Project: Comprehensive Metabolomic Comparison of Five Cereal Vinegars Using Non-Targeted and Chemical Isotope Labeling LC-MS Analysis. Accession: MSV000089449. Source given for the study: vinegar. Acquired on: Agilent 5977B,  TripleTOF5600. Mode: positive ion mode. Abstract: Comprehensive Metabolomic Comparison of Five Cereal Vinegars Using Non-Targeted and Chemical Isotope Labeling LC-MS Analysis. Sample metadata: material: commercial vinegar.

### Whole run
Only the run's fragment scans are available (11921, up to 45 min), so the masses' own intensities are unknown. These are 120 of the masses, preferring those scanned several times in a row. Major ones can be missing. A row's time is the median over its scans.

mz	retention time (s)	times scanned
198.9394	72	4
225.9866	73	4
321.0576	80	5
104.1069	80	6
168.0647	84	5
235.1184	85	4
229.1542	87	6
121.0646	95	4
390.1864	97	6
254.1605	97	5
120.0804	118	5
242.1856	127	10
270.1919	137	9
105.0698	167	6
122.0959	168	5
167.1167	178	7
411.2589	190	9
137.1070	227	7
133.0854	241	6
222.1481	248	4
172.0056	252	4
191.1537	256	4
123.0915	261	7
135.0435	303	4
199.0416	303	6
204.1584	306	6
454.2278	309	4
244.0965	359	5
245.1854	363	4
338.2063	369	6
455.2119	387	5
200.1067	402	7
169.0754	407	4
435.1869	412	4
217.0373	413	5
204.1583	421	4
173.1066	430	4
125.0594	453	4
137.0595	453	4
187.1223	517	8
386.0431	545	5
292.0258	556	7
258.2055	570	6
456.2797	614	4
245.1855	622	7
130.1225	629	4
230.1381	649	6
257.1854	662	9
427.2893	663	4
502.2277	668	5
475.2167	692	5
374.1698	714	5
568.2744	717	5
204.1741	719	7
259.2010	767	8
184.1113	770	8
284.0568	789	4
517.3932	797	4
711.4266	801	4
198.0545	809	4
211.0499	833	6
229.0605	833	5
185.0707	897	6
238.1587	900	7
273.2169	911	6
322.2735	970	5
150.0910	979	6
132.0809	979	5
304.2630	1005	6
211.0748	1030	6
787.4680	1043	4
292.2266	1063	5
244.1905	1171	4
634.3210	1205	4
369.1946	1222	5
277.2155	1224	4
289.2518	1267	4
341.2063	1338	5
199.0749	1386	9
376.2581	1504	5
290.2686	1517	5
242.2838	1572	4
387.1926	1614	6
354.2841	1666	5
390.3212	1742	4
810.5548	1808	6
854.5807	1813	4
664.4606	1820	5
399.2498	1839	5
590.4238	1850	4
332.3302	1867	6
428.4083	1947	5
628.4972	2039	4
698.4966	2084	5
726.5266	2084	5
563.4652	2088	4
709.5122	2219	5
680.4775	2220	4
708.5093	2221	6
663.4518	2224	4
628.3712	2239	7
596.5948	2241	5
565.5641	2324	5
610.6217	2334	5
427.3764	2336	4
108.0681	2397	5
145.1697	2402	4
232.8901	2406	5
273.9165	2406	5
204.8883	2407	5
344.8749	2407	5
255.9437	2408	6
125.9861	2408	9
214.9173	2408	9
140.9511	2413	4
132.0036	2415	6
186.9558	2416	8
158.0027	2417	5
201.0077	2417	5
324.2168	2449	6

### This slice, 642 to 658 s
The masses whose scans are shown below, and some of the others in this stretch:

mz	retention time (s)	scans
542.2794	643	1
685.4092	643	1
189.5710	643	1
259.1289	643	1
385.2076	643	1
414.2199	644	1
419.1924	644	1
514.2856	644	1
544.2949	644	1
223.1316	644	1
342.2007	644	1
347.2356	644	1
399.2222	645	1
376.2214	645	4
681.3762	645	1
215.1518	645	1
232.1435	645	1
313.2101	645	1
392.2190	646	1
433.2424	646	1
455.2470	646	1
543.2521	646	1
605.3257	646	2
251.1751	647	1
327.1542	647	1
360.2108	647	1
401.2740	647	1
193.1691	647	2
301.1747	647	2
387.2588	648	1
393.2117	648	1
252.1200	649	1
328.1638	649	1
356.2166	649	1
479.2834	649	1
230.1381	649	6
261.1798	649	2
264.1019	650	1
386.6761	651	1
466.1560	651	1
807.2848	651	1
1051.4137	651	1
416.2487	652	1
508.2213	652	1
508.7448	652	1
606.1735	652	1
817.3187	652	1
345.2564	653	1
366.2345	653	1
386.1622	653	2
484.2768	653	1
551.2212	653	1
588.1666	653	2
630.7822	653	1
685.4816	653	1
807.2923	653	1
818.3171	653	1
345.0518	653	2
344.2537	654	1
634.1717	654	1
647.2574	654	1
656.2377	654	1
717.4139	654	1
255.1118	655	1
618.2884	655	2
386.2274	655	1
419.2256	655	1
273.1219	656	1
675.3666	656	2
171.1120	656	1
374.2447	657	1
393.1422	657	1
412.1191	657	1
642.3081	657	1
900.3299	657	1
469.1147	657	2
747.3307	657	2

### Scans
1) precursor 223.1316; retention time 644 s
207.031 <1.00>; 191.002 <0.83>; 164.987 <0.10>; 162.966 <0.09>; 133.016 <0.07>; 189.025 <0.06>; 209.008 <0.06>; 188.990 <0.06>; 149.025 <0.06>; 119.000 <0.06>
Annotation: Best ion formula, uncertain: C13H19O3+. This spectrum alone may not be enough to confirm it. Some main peaks are unassigned, so the spectrum may be mixed.

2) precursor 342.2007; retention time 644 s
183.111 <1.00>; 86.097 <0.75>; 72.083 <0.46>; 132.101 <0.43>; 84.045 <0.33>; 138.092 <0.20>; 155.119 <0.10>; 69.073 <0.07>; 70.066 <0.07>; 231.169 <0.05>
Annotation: Likely formula C16H27N3O5 ([M+H]+, ion C16H28N3O5+). Confidence 0.81.
Peaks: 231.169 C11H23N2O3+; 155.119 C8H15N2O+; 138.092 C8H12NO+; 132.101 C6H14NO2+; 86.097 C5H12N+; 84.045 C4H6NO+; 70.066 C4H8N+
Candidates for C16H27N3O5 [M+H]+, with the chance of each: CC(C)CC(NC(=O)C(NC(=O)C1CCC(=O)N1)C(C)C)C(=O)O (in silico) 0.09; CCC(C)C(NC(=O)C(NC(=O)C1CCC(=O)N1)C(C)C)C(=O)O (in silico) 0.04; not listed 0.87

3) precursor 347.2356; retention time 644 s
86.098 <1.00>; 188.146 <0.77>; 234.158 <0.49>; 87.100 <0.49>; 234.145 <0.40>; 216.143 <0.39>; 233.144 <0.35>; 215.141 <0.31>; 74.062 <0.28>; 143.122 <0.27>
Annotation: Not annotated.

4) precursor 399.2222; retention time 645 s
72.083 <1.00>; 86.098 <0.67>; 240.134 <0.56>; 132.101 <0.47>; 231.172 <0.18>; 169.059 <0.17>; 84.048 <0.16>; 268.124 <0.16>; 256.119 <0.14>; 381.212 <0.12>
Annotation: Likely formula C18H30N4O6 ([M+H]+, ion C18H31N4O6+).

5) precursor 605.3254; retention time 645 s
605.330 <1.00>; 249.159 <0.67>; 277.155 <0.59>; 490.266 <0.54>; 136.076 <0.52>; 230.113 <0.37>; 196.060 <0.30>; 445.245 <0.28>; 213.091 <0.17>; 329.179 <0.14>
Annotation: Best ion formula, uncertain: C29H45N6O8+. Confidence 0.58.
Peaks: 605.330 precursor; 490.266 C24H36N5O6+; 445.245 C23H33N4O5+; 277.155 C15H21N2O3+; 249.159 C14H21N2O2+; 230.113 C9H16N3O4+; 213.091 C14H13O2+; 196.060 C9H10NO4+; 136.076 C8H10NO+

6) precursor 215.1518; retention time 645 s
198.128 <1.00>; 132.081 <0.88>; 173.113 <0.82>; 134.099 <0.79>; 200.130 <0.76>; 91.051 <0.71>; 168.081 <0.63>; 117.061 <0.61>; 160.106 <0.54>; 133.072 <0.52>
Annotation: Not annotated.

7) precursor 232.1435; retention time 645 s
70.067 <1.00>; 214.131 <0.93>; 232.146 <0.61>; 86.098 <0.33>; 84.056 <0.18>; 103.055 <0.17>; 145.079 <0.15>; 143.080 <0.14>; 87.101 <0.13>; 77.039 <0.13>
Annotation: Fragments with one fitting formula: 103.055 C8H7+, 77.039 C6H5+.

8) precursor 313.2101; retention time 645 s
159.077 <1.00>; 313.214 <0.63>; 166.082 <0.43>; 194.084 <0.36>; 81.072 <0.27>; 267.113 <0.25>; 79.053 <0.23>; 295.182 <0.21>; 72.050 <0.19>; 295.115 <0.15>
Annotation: Unassigned.

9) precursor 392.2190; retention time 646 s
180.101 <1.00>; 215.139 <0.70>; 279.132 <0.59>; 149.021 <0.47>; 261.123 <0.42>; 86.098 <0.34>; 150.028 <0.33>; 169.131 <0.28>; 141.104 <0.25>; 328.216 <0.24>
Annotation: Best ion formula, uncertain: C17H32N3O7+. What was isolated is the M+2 isotope of that ion. Confidence 0.62.

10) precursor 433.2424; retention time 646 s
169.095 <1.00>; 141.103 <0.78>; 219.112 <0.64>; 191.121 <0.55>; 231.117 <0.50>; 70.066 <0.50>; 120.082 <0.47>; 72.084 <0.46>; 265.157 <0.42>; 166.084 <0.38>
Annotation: Best ion formula, uncertain: C22H33N4O5+. Confidence 0.54.
Peaks: 265.157 C17H19N3+•; 231.117 C18H15+; 219.112 C12H15N2O2+; 141.103 C7H13N2O+; 120.082 C8H10N+

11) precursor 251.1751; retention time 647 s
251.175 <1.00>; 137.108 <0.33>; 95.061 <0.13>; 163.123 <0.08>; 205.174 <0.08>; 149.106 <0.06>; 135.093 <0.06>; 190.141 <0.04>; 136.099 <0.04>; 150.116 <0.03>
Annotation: Likely formula C14H22N2O2 ([M+H]+, ion C14H23N2O2+). Confidence 0.85.
Peaks: 251.175 precursor; 163.123 C10H15N2+ (C4H8O2 lost); 137.108 C8H13N2+; 136.099 C8H12N2+•; 95.061 C5H7N2+

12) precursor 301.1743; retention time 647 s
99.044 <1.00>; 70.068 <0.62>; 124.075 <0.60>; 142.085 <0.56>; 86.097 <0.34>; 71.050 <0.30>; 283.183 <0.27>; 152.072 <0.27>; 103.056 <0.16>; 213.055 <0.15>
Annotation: Best ion formula, uncertain: C14H25N2O5+. This spectrum alone may not be enough to confirm it. Confidence 0.55.
Peaks: 152.072 C8H10NO2+; 142.085 C7H12NO2+; 124.075 C7H10NO+; 99.044 C5H7O2+; 86.097 C5H12N+; 71.050 C4H7O+

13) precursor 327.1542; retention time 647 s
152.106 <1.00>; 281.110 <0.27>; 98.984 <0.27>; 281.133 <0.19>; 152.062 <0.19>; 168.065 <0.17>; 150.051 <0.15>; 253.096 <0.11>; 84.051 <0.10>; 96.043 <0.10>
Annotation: Unassigned.

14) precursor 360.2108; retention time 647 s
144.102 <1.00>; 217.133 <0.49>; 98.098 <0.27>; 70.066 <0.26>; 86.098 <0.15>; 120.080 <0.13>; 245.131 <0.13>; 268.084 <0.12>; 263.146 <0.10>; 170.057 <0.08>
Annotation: Best ion formula, uncertain: C16H30N3O6+. Another ion of the same compound would help confirm this. Confidence 0.80.
Peaks: 217.133 C13H17N2O+; 170.057 C6H8N3O3+; 144.102 C7H14NO2+; 120.080 C8H10N+; 98.098 C6H12N+

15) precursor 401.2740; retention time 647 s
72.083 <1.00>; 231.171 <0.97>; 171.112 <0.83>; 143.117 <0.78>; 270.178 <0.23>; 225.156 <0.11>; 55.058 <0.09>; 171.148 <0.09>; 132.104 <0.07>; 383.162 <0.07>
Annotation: Likely formula C19H36N4O5 ([M+H]+, ion C19H37N4O5+). Confidence 0.96.
Peaks: 231.171 C11H23N2O3+; 225.156 C7H21N4O4+; 171.112 C8H15N2O2+; 143.117 C7H15N2O+
Candidates for C19H36N4O5 [M+H]+, with the chance of each: CC(C)CC(NC(=O)C(NC(=O)C(C)NC(=O)C(N)C(C)C)C(C)C)C(=O)O (in silico) 0.14; CCC(C)C(NC(=O)C(NC(=O)C(C)NC(=O)C(N)C(C)C)C(C)C)C(=O)O 0.11; not listed 0.75

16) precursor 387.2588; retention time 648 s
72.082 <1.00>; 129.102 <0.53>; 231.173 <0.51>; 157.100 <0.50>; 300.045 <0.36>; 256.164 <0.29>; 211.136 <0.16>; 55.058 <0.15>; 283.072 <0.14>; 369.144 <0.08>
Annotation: The ion is C18H35N4O5+. This scan alone may not settle the call.

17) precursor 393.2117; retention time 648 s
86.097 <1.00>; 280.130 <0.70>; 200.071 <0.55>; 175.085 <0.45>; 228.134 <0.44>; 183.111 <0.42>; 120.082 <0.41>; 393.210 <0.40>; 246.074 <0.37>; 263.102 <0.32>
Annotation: Tentatively Leu-Asn-Phe, CC(C)CC(N)C(=O)NC(CC(N)=O)C(=O)NC(Cc1ccccc1)C(=O)O or a related isomer (C19H28N4O5, [M+H]+). Confidence 0.52. Likely class: Polypeptides.
Peaks: 393.210 precursor; 280.130 C13H18N3O4+; 263.102 C13H15N2O4+; 246.074 C11H10N4O3+•; 228.134 C10H18N3O3+; 200.071 C12H10NO2+; 120.082 C8H10N+; 86.097 C5H12N+
Candidates for C19H28N4O5 [M+H]+, with the chance of each: Leu-Asn-Phe, CC(C)CC(N)C(=O)NC(CC(N)=O)C(=O)NC(Cc1ccccc1)C(=O)O 0.30; Ile-Asn-Phe, CCC(C)C(N)C(=O)NC(CC(N)=O)C(=O)NC(Cc1ccccc1)C(=O)O 0.10; not listed 0.60

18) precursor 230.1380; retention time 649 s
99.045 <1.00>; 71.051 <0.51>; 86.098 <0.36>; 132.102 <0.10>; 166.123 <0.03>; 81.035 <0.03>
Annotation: Likely formula C11H19NO4 ([M+H]+, ion C11H20NO4+). Confidence 0.99. Likely class: Carboxylic acids and derivatives.
Peaks: 132.102 C6H14NO2+ (C5H6O2 lost); 99.045 C5H7O2+
Candidates for C11H19NO4 [M+H]+, with the chance of each: 4-methyl-2-(4-oxopentanoylamino)pentanoic acid, CC(=O)CCC(=O)NC(CC(C)C)C(=O)O 0.46; not listed 0.54

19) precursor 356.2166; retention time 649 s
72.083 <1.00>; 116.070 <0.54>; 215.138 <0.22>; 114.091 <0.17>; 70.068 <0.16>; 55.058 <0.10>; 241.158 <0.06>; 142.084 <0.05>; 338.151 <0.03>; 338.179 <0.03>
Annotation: Best ion formula, uncertain: C17H30N3O5+. Another ion of the same compound would help confirm this. Some main peaks are unassigned, so the spectrum may be mixed.

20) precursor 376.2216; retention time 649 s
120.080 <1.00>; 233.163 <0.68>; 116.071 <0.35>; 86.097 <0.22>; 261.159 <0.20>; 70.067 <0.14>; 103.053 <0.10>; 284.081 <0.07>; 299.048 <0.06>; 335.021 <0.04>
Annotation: Tentatively Leu-Phe-Pro, CC(C)CC(N)C(=O)NC(Cc1ccccc1)C(=O)N1CCCC1C(=O)O or a related isomer (C20H29N3O4, [M+H]+). Confidence 0.52.
Peaks: 261.159 C15H21N2O2+; 233.163 C14H21N2O+; 120.080 C8H10N+; 116.071 C5H10NO2+; 86.097 C5H12N+
Candidates for C20H29N3O4 [M+H]+, with the chance of each: Leu-Phe-Pro, CC(C)CC(N)C(=O)NC(Cc1ccccc1)C(=O)N1CCCC1C(=O)O 0.22; Ile-Phe-Pro, CCC(C)C(N)C(=O)NC(Cc1ccccc1)C(=O)N1CCCC1C(=O)O 0.09; Phe-Leu-Pro, CC(C)CC(NC(=O)C(N)Cc1ccccc1)C(=O)N1CCCC1C(=O)O 0.04; Phe-Ile-Pro, CCC(C)C(NC(=O)C(N)Cc1ccccc1)C(=O)N1CCCC1C(=O)O 0.04; not listed 0.61

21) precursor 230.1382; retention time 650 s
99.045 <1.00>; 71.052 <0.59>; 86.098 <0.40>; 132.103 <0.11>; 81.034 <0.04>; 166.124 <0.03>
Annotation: The ion is C11H20NO4+. This scan alone may not settle the call.

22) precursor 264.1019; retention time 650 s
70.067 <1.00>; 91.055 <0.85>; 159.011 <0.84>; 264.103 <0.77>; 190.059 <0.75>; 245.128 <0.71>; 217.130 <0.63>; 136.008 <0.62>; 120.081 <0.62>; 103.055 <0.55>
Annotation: Fragments with one fitting formula: 120.081 C8H10N+, 103.055 C8H7+, 91.055 C7H7+.

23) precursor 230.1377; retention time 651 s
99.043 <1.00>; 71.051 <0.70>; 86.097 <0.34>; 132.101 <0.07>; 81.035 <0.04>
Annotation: Likely formula C11H19NO4 ([M+H]+, ion C11H20NO4+). Confidence 0.99. Likely class: Carboxylic acids and derivatives.
Peaks: 99.043 C5H7O2+; 86.097 C5H12N+
Candidates for C11H19NO4 [M+H]+, with the chance of each: 4-methyl-2-(4-oxopentanoylamino)pentanoic acid, CC(=O)CCC(=O)NC(CC(C)C)C(=O)O 0.46; not listed 0.54

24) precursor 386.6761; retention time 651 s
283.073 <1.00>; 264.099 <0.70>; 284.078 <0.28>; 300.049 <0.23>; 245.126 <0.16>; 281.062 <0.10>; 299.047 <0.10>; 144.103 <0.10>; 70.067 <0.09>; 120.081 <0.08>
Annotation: Fragments with one fitting formula: 144.103 C7H14NO2+, 120.081 C8H10N+.

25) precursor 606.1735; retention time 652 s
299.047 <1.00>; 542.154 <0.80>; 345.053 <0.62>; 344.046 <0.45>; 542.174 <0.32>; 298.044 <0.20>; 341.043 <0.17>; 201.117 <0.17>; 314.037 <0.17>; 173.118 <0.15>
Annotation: Fragments with one fitting formula: 173.118 C9H17O3+.

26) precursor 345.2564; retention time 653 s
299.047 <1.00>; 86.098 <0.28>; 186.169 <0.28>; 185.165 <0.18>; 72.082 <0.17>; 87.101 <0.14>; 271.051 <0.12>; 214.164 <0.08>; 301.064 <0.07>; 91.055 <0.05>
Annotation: The ion is C17H34N3O4+. What was isolated is the M+1 isotope of that ion.

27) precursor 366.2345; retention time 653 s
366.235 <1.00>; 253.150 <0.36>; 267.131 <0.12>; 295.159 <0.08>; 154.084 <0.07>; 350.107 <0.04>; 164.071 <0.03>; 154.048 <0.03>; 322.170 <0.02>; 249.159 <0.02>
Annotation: The ion is C17H33N3NaO4+. Another ion of the same compound would help confirm this.

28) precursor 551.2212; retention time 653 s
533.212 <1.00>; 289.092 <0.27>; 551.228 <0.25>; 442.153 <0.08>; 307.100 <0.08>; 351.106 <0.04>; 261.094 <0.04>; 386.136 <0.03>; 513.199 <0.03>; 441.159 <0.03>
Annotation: Losses from the precursor: H2O to 533.212. Formula candidates: C30H35N2O6S+ 0.09.

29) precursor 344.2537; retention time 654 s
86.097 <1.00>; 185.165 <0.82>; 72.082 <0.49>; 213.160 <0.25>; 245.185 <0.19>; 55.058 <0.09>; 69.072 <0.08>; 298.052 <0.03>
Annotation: Likely formula C17H33N3O4 ([M+H]+, ion C17H34N3O4+). Confidence 0.99.
Peaks: 245.185 C12H25N2O3+ (C5H9NO lost); 213.160 C11H21N2O2+; 185.165 C10H21N2O+; 86.097 C5H12N+
Candidates for C17H33N3O4 [M+H]+, with the chance of each: Val-Ile-Ile, CCC(C)C(NC(=O)C(NC(=O)C(N)C(C)C)C(C)CC)C(=O)O 0.06; Val-Ile-Leu, CCC(C)C(NC(=O)C(N)C(C)C)C(=O)NC(CC(C)C)C(=O)O 0.04; Val-Leu-Ile, CCC(C)C(NC(=O)C(CC(C)C)NC(=O)C(N)C(C)C)C(=O)O 0.03; not listed 0.87

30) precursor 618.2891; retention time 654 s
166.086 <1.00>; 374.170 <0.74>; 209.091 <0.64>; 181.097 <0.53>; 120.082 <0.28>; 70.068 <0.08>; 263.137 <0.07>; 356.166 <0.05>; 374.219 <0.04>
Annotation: Likely formula C33H39N5O7 ([M+H]+, ion C33H40N5O7+). Confidence 0.76.
Peaks: 374.170 C19H24N3O5+; 356.166 C24H22NO2+; 181.097 C9H13N2O2+; 166.086 C9H12NO2+; 120.082 C8H10N+
Candidates for C33H39N5O7 [M+H]+, with the chance of each: O=C1CCC(C(=O)N2CCCC2C(=O)NC(Cc2ccccc2)C(=O)N2CCCC2C(=O)NC(Cc2ccccc2)C(=O)O)N1 (in silico) 0.14; not listed 0.86

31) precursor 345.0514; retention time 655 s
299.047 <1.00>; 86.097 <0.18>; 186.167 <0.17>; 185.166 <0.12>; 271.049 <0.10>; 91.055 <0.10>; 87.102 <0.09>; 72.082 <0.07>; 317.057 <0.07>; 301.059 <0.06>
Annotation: Losses from the precursor: CH2O2 to 299.047. Fragments with one fitting formula: 86.097 C5H12N+.

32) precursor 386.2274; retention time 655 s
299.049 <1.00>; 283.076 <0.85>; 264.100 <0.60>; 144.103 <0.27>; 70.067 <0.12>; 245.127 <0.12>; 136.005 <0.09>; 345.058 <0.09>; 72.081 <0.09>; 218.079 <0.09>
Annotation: Fragments with one fitting formula: 144.103 C7H14NO2+, 72.081 C4H10N+.

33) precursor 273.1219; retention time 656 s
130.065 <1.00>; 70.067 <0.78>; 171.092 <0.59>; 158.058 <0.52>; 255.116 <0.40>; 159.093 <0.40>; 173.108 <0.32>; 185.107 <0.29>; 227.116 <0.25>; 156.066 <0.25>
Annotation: Likely formula C15H16N2O3 ([M+H]+, ion C15H17N2O3+). Confidence 0.94.
Peaks: 185.107 C12H13N2+ (C3H4O3 lost); 173.108 C11H13N2+; 171.092 C11H11N2+; 159.093 C10H11N2+; 156.066 C7H10NO3+; 130.065 C9H8N+

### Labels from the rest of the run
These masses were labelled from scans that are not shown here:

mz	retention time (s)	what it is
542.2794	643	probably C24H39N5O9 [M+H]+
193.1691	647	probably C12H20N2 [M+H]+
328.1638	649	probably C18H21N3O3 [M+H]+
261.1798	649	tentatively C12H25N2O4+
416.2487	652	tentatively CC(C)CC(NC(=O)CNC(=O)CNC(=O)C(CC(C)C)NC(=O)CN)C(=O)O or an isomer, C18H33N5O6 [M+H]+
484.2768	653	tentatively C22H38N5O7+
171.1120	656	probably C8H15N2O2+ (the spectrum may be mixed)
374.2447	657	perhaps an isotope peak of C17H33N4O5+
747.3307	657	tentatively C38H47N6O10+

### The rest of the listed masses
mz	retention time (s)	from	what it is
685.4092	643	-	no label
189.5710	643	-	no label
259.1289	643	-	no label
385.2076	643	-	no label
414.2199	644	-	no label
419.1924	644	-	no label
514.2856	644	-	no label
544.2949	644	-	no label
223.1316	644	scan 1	tentatively C13H19O3+ (the spectrum may be mixed)
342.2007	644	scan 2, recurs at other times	probably C16H27N3O5 [M+H]+ (perhaps background, or a peak's tail)
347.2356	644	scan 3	no label
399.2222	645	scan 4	probably C18H30N4O6 [M+H]+
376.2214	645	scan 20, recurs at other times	tentatively Leu-Phe-Pro or an isomer, C20H29N3O4 [M+H]+ (perhaps background, or a peak's tail)
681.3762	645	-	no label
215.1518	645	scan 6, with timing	probably [M+Na]+ of the molecule that gives 193.1691 (C12H20N2)
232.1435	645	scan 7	no label
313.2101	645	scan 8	no label
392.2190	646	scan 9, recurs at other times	perhaps an isotope peak of C17H32N3O7+ (perhaps background, or a peak's tail)
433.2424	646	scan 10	tentatively C22H33N4O5+
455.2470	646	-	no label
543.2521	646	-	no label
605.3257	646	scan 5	tentatively C29H45N6O8+
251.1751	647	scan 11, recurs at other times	probably C14H22N2O2 [M+H]+ (perhaps background, or a peak's tail)
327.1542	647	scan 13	no label
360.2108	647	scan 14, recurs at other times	tentatively C16H30N3O6+ (perhaps background, or a peak's tail)
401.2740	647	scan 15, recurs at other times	probably C19H36N4O5 [M+H]+ (perhaps background, or a peak's tail)
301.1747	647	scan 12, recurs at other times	tentatively C14H25N2O5+ (perhaps background, or a peak's tail)
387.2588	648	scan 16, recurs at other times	probably C18H35N4O5+ (perhaps background, or a peak's tail)
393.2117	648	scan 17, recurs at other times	tentatively Leu-Asn-Phe or an isomer, C19H28N4O5 [M+H]+ (perhaps background, or a peak's tail)
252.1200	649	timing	probably [M+Na]+ of the molecule that gives 230.1381 (C11H19NO4)
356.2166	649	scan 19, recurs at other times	tentatively C17H30N3O5+ (the spectrum may be mixed) (perhaps background, or a peak's tail)
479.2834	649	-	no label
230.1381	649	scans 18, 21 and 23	probably C11H19NO4 [M+H]+
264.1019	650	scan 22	no label
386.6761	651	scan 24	no label
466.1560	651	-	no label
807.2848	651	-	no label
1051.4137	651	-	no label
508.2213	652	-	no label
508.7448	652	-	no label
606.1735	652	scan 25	no label
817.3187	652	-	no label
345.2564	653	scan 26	perhaps an isotope peak of C17H34N3O4+
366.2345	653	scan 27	probably C17H33N3NaO4+
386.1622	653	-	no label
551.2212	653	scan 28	no label
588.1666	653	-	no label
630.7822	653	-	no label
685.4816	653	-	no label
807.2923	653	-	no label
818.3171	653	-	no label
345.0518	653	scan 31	no label
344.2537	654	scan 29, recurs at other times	probably C17H33N3O4 [M+H]+ (perhaps background, or a peak's tail)
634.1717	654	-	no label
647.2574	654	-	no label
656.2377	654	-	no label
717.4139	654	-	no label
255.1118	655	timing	probably [M+H-H2O]+ of the molecule that gives 273.1219 (C15H16N2O3)
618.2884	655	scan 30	probably C33H39N5O7 [M+H]+
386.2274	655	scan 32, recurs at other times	no label (perhaps background, or a peak's tail)
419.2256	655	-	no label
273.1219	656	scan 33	probably C15H16N2O3 [M+H]+
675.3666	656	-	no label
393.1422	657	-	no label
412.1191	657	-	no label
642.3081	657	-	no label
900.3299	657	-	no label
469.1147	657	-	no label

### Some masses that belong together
- At 647 s, 2 masses probably come from one molecule, C12H20N2: 193.1691 [M+H]+ and 215.1518 [M+Na]+.
- At 649 s, 2 masses probably come from one molecule, C11H19NO4: 230.1381 [M+H]+ and 252.1200 [M+Na]+.
- At 656 s, 2 masses probably come from one molecule, C15H16N2O3: 273.1219 [M+H]+ and 255.1118 [M+H-H2O]+.